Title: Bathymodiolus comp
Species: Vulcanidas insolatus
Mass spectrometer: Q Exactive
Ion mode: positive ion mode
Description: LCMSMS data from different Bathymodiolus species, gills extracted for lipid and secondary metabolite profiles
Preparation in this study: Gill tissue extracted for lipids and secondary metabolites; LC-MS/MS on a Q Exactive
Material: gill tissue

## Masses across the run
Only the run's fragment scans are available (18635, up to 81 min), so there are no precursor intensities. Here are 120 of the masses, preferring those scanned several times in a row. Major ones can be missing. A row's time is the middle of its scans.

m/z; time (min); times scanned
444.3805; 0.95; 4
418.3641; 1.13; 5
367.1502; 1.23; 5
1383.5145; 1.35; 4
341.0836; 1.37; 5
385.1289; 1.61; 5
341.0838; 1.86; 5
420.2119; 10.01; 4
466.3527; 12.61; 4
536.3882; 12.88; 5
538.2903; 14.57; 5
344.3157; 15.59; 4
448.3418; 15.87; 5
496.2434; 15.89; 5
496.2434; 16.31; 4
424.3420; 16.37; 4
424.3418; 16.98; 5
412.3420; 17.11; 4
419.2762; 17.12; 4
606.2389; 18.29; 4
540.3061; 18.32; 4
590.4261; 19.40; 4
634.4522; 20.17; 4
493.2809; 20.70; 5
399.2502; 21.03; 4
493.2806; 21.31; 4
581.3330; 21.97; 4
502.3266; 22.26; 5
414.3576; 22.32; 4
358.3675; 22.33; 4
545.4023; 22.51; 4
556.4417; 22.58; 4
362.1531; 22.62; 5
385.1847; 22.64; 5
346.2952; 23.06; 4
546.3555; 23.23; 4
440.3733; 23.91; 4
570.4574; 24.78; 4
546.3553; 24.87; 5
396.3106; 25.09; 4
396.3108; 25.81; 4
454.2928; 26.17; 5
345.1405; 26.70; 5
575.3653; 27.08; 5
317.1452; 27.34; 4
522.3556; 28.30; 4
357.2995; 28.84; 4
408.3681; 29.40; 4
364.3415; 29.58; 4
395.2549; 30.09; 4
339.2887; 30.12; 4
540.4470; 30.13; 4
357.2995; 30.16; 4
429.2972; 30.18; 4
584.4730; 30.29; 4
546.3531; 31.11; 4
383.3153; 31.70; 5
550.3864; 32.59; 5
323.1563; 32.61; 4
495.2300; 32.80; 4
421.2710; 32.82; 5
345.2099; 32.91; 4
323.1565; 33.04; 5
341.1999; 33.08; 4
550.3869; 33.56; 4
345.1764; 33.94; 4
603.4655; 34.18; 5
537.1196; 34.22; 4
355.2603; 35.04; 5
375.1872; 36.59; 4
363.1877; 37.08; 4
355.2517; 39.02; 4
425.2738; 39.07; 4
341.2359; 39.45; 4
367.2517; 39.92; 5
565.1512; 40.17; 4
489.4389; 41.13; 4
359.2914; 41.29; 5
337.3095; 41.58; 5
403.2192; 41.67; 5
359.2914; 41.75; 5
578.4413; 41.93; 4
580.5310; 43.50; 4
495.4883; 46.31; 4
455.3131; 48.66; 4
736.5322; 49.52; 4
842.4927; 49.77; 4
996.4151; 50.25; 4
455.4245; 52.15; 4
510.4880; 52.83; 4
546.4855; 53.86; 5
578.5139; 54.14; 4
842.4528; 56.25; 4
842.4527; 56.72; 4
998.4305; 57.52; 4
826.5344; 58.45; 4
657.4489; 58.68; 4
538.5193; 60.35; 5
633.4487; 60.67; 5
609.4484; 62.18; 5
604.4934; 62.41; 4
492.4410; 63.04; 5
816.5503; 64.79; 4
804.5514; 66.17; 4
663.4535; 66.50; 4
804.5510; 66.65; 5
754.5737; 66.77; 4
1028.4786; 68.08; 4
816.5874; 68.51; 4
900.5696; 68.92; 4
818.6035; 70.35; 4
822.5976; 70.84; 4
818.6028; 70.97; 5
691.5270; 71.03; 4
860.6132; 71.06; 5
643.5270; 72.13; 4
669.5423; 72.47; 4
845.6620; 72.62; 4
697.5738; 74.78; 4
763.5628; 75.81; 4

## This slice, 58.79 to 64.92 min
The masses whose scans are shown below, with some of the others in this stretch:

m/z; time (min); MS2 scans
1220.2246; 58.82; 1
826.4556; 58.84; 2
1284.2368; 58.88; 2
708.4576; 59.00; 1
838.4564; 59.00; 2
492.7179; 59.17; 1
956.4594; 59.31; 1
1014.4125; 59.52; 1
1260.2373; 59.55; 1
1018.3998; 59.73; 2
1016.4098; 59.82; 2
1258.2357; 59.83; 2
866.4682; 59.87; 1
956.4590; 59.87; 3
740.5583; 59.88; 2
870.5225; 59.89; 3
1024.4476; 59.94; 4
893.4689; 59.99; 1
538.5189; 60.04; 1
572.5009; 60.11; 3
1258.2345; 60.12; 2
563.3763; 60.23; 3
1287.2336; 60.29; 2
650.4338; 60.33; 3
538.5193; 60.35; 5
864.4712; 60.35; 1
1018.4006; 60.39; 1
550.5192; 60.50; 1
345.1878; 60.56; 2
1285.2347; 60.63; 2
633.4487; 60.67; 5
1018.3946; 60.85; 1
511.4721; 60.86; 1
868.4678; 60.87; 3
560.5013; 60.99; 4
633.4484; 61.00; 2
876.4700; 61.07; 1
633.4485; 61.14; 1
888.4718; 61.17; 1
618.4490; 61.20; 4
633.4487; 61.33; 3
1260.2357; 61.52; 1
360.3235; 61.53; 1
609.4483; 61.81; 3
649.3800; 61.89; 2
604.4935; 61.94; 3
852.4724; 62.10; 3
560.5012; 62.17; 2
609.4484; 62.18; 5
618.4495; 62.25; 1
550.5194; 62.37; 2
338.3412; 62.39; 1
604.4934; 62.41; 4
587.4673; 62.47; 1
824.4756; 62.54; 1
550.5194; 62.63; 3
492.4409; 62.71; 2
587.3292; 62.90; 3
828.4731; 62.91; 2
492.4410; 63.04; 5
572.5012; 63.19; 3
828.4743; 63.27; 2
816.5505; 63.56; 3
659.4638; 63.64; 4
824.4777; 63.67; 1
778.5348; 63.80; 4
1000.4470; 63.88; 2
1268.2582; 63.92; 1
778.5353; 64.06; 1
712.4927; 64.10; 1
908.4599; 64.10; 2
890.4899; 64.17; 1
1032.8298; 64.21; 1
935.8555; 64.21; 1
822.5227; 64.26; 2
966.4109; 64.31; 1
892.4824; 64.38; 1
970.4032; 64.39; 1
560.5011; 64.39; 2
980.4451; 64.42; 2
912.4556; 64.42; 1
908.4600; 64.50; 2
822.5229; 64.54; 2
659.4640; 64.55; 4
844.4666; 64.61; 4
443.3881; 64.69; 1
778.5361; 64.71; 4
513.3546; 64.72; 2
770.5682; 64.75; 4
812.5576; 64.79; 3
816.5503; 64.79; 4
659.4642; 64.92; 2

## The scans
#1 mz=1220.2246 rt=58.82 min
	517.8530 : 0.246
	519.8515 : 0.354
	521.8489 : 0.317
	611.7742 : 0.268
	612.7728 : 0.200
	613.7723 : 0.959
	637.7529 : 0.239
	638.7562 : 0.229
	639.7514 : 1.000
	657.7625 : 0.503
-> Unknown.

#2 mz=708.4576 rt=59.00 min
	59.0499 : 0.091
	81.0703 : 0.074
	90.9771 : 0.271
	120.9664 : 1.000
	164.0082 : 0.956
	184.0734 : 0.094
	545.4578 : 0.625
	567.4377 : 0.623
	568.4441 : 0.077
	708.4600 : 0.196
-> Composition C37H68NNaO8P+; not identified further.

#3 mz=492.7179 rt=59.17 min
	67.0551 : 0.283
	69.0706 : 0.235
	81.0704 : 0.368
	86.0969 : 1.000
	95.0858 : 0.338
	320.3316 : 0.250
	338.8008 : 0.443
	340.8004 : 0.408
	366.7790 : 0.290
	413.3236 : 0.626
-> Small ions: 95.0858 C7H11+, 86.0969 C5H12N+, 81.0704 C6H9+, 69.0706 C5H9+.

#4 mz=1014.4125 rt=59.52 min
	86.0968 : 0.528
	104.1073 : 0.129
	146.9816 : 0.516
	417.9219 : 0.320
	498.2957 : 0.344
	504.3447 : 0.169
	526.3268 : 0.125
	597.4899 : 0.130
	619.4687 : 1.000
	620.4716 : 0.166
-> Small ions: 104.1073 C5H14NO+, 86.0968 C5H12N+.

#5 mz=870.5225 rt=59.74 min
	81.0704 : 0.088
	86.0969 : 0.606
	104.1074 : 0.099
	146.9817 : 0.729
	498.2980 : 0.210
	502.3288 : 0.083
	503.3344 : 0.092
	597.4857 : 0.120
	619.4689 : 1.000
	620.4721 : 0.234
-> Small ions: 104.1074 C5H14NO+, 86.0969 C5H12N+, 81.0704 C6H9+.

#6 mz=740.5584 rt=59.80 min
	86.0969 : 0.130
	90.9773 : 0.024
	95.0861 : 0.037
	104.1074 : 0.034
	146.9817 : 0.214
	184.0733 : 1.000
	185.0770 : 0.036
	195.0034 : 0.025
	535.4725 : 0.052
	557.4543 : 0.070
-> Probably PC O-34:4, C42H78NO7P, as [M+H]+. Confidence 0.85.
Peak formulas, by exact mass:
  86.0969: C5H12N+
  184.0733: C5H15NO4P+
  535.4725: C34H63O4+

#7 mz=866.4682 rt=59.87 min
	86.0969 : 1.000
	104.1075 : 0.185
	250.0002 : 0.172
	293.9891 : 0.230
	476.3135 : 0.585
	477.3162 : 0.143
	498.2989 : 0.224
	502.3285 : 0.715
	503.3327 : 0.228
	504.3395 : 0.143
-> Small ions: 104.1075 C5H14NO+, 86.0969 C5H12N+.

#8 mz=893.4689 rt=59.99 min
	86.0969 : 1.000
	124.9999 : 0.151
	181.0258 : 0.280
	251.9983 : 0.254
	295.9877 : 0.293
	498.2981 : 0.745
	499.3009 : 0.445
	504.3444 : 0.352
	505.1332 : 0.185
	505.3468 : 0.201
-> Small ions: 86.0969 C5H12N+.

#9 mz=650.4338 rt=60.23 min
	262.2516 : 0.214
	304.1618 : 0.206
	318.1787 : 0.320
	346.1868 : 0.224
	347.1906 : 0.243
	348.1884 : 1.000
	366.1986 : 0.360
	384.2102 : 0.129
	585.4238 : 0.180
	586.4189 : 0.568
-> Mass differences fit CH2O2 + H2O to 586.4189.

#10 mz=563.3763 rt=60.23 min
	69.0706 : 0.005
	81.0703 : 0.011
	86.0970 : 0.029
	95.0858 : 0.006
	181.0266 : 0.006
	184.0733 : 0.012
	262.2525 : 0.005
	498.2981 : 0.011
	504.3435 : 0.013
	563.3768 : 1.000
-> Small ions: 95.0858 C7H11+, 86.0970 C5H12N+, 81.0703 C6H9+, 69.0706 C5H9+.

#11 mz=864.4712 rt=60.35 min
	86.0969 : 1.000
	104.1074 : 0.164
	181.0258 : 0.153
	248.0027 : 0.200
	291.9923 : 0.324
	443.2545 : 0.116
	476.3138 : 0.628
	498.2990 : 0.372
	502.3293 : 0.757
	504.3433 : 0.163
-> Small ions: 104.1074 C5H14NO+, 86.0969 C5H12N+.

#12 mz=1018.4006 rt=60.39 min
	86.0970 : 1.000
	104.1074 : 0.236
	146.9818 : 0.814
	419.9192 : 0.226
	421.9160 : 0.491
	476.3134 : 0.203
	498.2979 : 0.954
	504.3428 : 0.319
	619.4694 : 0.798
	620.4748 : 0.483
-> Small ions: 104.1074 C5H14NO+, 86.0970 C5H12N+.

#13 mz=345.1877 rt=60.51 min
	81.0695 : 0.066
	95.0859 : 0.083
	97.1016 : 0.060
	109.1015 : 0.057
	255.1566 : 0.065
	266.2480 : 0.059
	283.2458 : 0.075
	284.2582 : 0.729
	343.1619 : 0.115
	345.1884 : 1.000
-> Small ions: 109.1015 C8H13+, 97.1016 C7H13+, 95.0859 C7H11+.

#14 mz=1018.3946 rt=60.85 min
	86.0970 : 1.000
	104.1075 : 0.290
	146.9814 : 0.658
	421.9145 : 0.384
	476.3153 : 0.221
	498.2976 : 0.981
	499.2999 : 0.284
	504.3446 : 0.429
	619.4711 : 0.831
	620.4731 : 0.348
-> Small ions: 104.1075 C5H14NO+, 86.0970 C5H12N+.

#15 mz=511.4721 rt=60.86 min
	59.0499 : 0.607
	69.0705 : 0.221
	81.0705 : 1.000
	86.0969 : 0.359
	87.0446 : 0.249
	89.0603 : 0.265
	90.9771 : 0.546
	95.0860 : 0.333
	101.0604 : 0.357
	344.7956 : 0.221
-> Small ions: 101.0604 C5H9O2+, 95.0860 C7H11+, 89.0603 C4H9O2+, 87.0446 C4H7O2+, 86.0969 C5H12N+, 81.0705 C6H9+, 69.0705 C5H9+.

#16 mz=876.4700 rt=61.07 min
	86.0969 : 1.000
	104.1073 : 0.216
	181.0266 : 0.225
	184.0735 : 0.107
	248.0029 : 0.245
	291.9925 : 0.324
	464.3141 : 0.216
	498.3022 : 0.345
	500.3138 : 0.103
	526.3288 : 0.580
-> Small ions: 104.1073 C5H14NO+, 86.0969 C5H12N+.

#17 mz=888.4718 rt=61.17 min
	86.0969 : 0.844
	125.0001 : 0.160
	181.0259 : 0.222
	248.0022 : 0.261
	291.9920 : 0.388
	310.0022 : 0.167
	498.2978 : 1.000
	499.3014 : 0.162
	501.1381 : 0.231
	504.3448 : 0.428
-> Small ions: 86.0969 C5H12N+.

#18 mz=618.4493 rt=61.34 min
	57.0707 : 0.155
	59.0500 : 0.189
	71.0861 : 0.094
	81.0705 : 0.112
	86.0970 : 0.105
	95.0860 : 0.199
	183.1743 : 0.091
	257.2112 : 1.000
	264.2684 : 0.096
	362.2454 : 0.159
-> Tentatively the lipid PE O-28:2 (C33H64NO7P, [M+H]+). Confidence 0.66.
Peak formulas, by exact mass:
  57.0707: C4H9+
  59.0500: C3H7O+
  71.0861: C5H11+
  81.0705: C6H9+
  86.0970: C5H12N+
  95.0860: C7H11+
  183.1743: C12H23O+
  257.2112: C15H29O3+

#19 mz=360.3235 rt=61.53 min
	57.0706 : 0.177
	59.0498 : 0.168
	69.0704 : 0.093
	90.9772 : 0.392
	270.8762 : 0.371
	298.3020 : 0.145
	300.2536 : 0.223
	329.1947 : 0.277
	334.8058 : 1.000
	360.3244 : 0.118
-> Composition C22H43NNaO+; not identified further. This ion alone may not settle the call.

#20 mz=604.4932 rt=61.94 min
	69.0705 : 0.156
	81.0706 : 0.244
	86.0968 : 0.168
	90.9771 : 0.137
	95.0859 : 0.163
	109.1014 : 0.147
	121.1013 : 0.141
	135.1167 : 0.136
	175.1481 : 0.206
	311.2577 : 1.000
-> Composition C37H66NO5+; not identified further. Confidence 1.00. Likely class: Glycerolipids.
Peak formulas, by exact mass:
  69.0705: C5H9+
  81.0706: C6H9+
  95.0859: C7H11+
  109.1014: C8H13+
  121.1013: C9H13+
  135.1167: C10H15+
  175.1481: C13H19+

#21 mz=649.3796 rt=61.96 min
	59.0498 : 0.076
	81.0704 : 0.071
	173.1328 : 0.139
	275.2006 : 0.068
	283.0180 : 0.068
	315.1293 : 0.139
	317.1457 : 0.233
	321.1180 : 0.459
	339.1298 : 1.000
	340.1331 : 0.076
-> Small ions: 173.1328 C13H17+, 81.0704 C6H9+, 59.0498 C3H7O+.

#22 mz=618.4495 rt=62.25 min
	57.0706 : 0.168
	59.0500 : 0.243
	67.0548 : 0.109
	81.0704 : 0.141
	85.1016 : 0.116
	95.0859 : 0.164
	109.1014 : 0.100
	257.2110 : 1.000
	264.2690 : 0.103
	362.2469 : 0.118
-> Tentatively the lipid PE O-28:2 (C33H64NO7P, [M+H]+). Confidence 0.66.
Peak formulas, by exact mass:
  57.0706: C4H9+
  59.0500: C3H7O+
  67.0548: C5H7+
  81.0704: C6H9+
  85.1016: C6H13+
  95.0859: C7H11+
  109.1014: C8H13+
  257.2110: C15H29O3+
  264.2690: C18H34N+
  362.2469: C18H37NO4P+

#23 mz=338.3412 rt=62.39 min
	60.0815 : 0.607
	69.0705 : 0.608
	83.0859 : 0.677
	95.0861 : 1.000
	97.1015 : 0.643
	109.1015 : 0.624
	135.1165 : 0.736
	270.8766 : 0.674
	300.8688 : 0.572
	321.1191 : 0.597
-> Best ion formula, uncertain: C22H44NO+. Confidence 0.85.
Peak formulas, by exact mass:
  69.0705: C5H9+
  83.0859: C6H11+
  95.0861: C7H11+
  97.1015: C7H13+
  109.1015: C8H13+
  135.1165: C10H15+

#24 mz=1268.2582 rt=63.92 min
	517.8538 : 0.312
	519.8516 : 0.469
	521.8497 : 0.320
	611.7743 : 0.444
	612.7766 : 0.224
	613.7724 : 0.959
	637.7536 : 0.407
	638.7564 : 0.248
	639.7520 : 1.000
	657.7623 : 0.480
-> Unknown.

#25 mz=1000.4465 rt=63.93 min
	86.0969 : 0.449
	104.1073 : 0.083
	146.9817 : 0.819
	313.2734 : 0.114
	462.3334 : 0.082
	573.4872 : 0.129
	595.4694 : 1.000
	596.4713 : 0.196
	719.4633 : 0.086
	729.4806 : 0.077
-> Small ions: 104.1073 C5H14NO+, 86.0969 C5H12N+.

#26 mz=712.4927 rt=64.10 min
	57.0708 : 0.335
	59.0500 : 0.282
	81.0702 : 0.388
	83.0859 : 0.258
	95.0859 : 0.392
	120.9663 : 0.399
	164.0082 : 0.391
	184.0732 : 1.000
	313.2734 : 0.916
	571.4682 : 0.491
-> Best ion formula, uncertain: C39H71NO8P+. Confidence 0.88. Likely class: Glycerophospholipids.
Peak formulas, by exact mass:
  57.0708: C4H9+
  59.0500: C3H7O+
  81.0702: C6H9+
  83.0859: C6H11+
  95.0859: C7H11+
  184.0732: C5H15NO4P+

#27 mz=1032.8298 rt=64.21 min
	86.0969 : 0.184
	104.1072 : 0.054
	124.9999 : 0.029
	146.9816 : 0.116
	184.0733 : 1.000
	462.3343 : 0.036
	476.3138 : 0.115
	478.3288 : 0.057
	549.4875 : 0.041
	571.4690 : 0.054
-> Likely formula C62H114NO8P ([M+H]+, ion C62H115NO8P+). Confidence 0.88. Likely class: Glycerophospholipids.
Peak formulas, by exact mass:
  86.0969: C5H12N+
  104.1072: C5H14NO+
  184.0733: C5H15NO4P+
  476.3138: C24H47NO6P+

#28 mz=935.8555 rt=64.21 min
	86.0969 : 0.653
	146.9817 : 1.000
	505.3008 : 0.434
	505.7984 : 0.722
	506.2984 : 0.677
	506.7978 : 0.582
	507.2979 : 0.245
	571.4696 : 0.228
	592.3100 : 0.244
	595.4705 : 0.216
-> Small ions: 86.0969 C5H12N+.

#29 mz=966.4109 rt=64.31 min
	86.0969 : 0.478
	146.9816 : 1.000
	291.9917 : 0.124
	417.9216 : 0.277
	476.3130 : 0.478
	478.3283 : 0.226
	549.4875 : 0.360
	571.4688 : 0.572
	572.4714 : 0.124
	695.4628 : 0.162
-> Small ions: 86.0969 C5H12N+.

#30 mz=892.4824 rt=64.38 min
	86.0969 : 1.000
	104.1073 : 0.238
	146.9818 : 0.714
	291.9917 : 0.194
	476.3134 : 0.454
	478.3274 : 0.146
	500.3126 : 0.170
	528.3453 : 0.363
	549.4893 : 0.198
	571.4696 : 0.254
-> Small ions: 104.1073 C5H14NO+, 86.0969 C5H12N+.

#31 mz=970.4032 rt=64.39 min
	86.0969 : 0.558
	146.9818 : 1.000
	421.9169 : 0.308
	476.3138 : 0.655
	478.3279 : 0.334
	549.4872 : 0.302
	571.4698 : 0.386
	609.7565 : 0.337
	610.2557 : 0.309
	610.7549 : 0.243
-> Small ions: 86.0969 C5H12N+.

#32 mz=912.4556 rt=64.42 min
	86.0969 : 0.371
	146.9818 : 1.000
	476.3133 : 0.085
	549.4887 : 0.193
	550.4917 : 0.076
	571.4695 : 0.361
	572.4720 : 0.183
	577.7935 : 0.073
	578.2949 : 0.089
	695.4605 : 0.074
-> Small ions: 86.0969 C5H12N+.

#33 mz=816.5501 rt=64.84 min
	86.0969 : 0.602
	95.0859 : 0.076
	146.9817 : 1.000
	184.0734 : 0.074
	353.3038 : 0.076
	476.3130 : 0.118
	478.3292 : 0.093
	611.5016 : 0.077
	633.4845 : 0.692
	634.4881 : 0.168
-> Likely formula C45H80NO8P ([M+Na]+, ion C45H80NNaO8P+). Confidence 0.79. Likely class: Glycerophospholipids. This scan alone may not settle the call.
Peak formulas, by exact mass:
  86.0969: C5H12N+
  95.0859: C7H11+
  146.9817: C2H5NaO4P+
  353.3038: C20H42NaO3+
  476.3130: C22H48NNaO6P+
  633.4845: C33H71NaO7P+ loss of C12H9NO

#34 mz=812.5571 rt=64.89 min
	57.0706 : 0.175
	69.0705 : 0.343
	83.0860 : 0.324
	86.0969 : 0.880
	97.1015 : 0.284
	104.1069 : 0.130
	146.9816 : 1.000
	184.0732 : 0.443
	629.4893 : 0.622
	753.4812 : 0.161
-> Probably PC O-38:7, C46H80NO7P, as [M+Na]+. Confidence 0.82.
Peak formulas, by exact mass:
  57.0706: C4H9+
  69.0705: C5H9+
  83.0860: C6H11+
  86.0969: C5H12N+
  97.1015: C7H13+
  104.1069: C5H14NO+
  146.9816: C2H5NaO4P+
  629.4893: C34H71NaO6P+ loss of C12H9NO

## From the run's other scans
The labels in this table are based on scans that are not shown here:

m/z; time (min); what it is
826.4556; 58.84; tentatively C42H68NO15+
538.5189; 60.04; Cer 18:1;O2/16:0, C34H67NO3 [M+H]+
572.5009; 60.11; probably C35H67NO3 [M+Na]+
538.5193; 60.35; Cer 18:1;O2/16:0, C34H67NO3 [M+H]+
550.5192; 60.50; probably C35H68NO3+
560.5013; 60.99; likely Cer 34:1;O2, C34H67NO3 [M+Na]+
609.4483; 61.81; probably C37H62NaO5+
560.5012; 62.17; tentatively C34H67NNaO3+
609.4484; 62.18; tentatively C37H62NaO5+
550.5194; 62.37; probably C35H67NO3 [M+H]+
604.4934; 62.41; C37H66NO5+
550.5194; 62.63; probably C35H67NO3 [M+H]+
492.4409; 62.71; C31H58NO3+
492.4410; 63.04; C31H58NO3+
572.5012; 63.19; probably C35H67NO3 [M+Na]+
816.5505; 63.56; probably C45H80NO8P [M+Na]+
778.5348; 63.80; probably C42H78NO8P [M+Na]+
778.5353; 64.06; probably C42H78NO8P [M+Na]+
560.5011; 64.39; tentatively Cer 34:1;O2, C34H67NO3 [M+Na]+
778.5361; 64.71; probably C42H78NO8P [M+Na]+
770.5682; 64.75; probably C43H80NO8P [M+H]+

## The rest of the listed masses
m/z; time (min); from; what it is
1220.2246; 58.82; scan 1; unlabelled
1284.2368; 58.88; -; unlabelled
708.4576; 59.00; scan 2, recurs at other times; probably C37H68NNaO8P+ (perhaps background, or a peak's tail)
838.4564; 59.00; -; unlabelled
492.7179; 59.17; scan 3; unlabelled
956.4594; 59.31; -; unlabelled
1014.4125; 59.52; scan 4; unlabelled
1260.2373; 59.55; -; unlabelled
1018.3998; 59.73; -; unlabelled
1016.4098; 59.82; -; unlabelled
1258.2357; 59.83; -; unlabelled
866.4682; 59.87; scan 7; unlabelled
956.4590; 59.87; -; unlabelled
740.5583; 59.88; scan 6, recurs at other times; likely PC O-34:4, C42H78NO7P [M+H]+ (perhaps background, or a peak's tail)
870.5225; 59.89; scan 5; unlabelled
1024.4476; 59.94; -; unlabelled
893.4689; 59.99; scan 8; unlabelled
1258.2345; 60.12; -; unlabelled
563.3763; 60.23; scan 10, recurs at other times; unlabelled (perhaps background, or a peak's tail)
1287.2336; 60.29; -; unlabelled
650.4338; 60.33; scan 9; unlabelled
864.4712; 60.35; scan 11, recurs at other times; unlabelled (perhaps background, or a peak's tail)
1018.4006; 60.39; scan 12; unlabelled
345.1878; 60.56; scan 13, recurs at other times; unlabelled (perhaps background, or a peak's tail)
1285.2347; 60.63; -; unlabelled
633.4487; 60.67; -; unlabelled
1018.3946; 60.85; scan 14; unlabelled
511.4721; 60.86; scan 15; unlabelled
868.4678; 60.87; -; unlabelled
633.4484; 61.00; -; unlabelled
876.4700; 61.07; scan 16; unlabelled
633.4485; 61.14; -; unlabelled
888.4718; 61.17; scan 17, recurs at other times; unlabelled (perhaps background, or a peak's tail)
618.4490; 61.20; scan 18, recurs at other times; tentatively PE O-28:2, C33H64NO7P [M+H]+ (perhaps background, or a peak's tail)
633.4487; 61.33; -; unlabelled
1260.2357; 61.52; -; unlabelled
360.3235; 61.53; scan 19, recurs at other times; probably C22H43NNaO+ (perhaps background, or a peak's tail)
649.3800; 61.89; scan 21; unlabelled
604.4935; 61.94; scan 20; C37H66NO5+
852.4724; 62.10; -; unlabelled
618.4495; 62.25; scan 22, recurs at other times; tentatively PE O-28:2, C33H64NO7P [M+H]+ (perhaps background, or a peak's tail)
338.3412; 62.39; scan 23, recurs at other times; tentatively C22H44NO+ (perhaps background, or a peak's tail)
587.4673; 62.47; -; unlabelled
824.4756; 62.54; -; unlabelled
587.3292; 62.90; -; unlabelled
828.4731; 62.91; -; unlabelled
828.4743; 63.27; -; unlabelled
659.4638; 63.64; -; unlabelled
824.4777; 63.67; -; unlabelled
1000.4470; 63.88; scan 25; unlabelled
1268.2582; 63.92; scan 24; unlabelled
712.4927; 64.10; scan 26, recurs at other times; tentatively C39H71NO8P+ (perhaps background, or a peak's tail)
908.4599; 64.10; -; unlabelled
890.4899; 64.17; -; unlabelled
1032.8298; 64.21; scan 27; probably C62H114NO8P [M+H]+
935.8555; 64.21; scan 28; unlabelled
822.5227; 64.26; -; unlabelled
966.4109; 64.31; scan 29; unlabelled
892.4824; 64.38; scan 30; unlabelled
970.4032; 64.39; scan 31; unlabelled
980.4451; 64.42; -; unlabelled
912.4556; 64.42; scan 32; unlabelled
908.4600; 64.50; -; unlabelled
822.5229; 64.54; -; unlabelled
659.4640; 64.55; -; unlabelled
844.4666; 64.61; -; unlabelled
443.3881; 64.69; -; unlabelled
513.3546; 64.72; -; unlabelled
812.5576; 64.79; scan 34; likely PC O-38:7, C46H80NO7P [M+Na]+
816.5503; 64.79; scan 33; probably C45H80NO8P [M+Na]+
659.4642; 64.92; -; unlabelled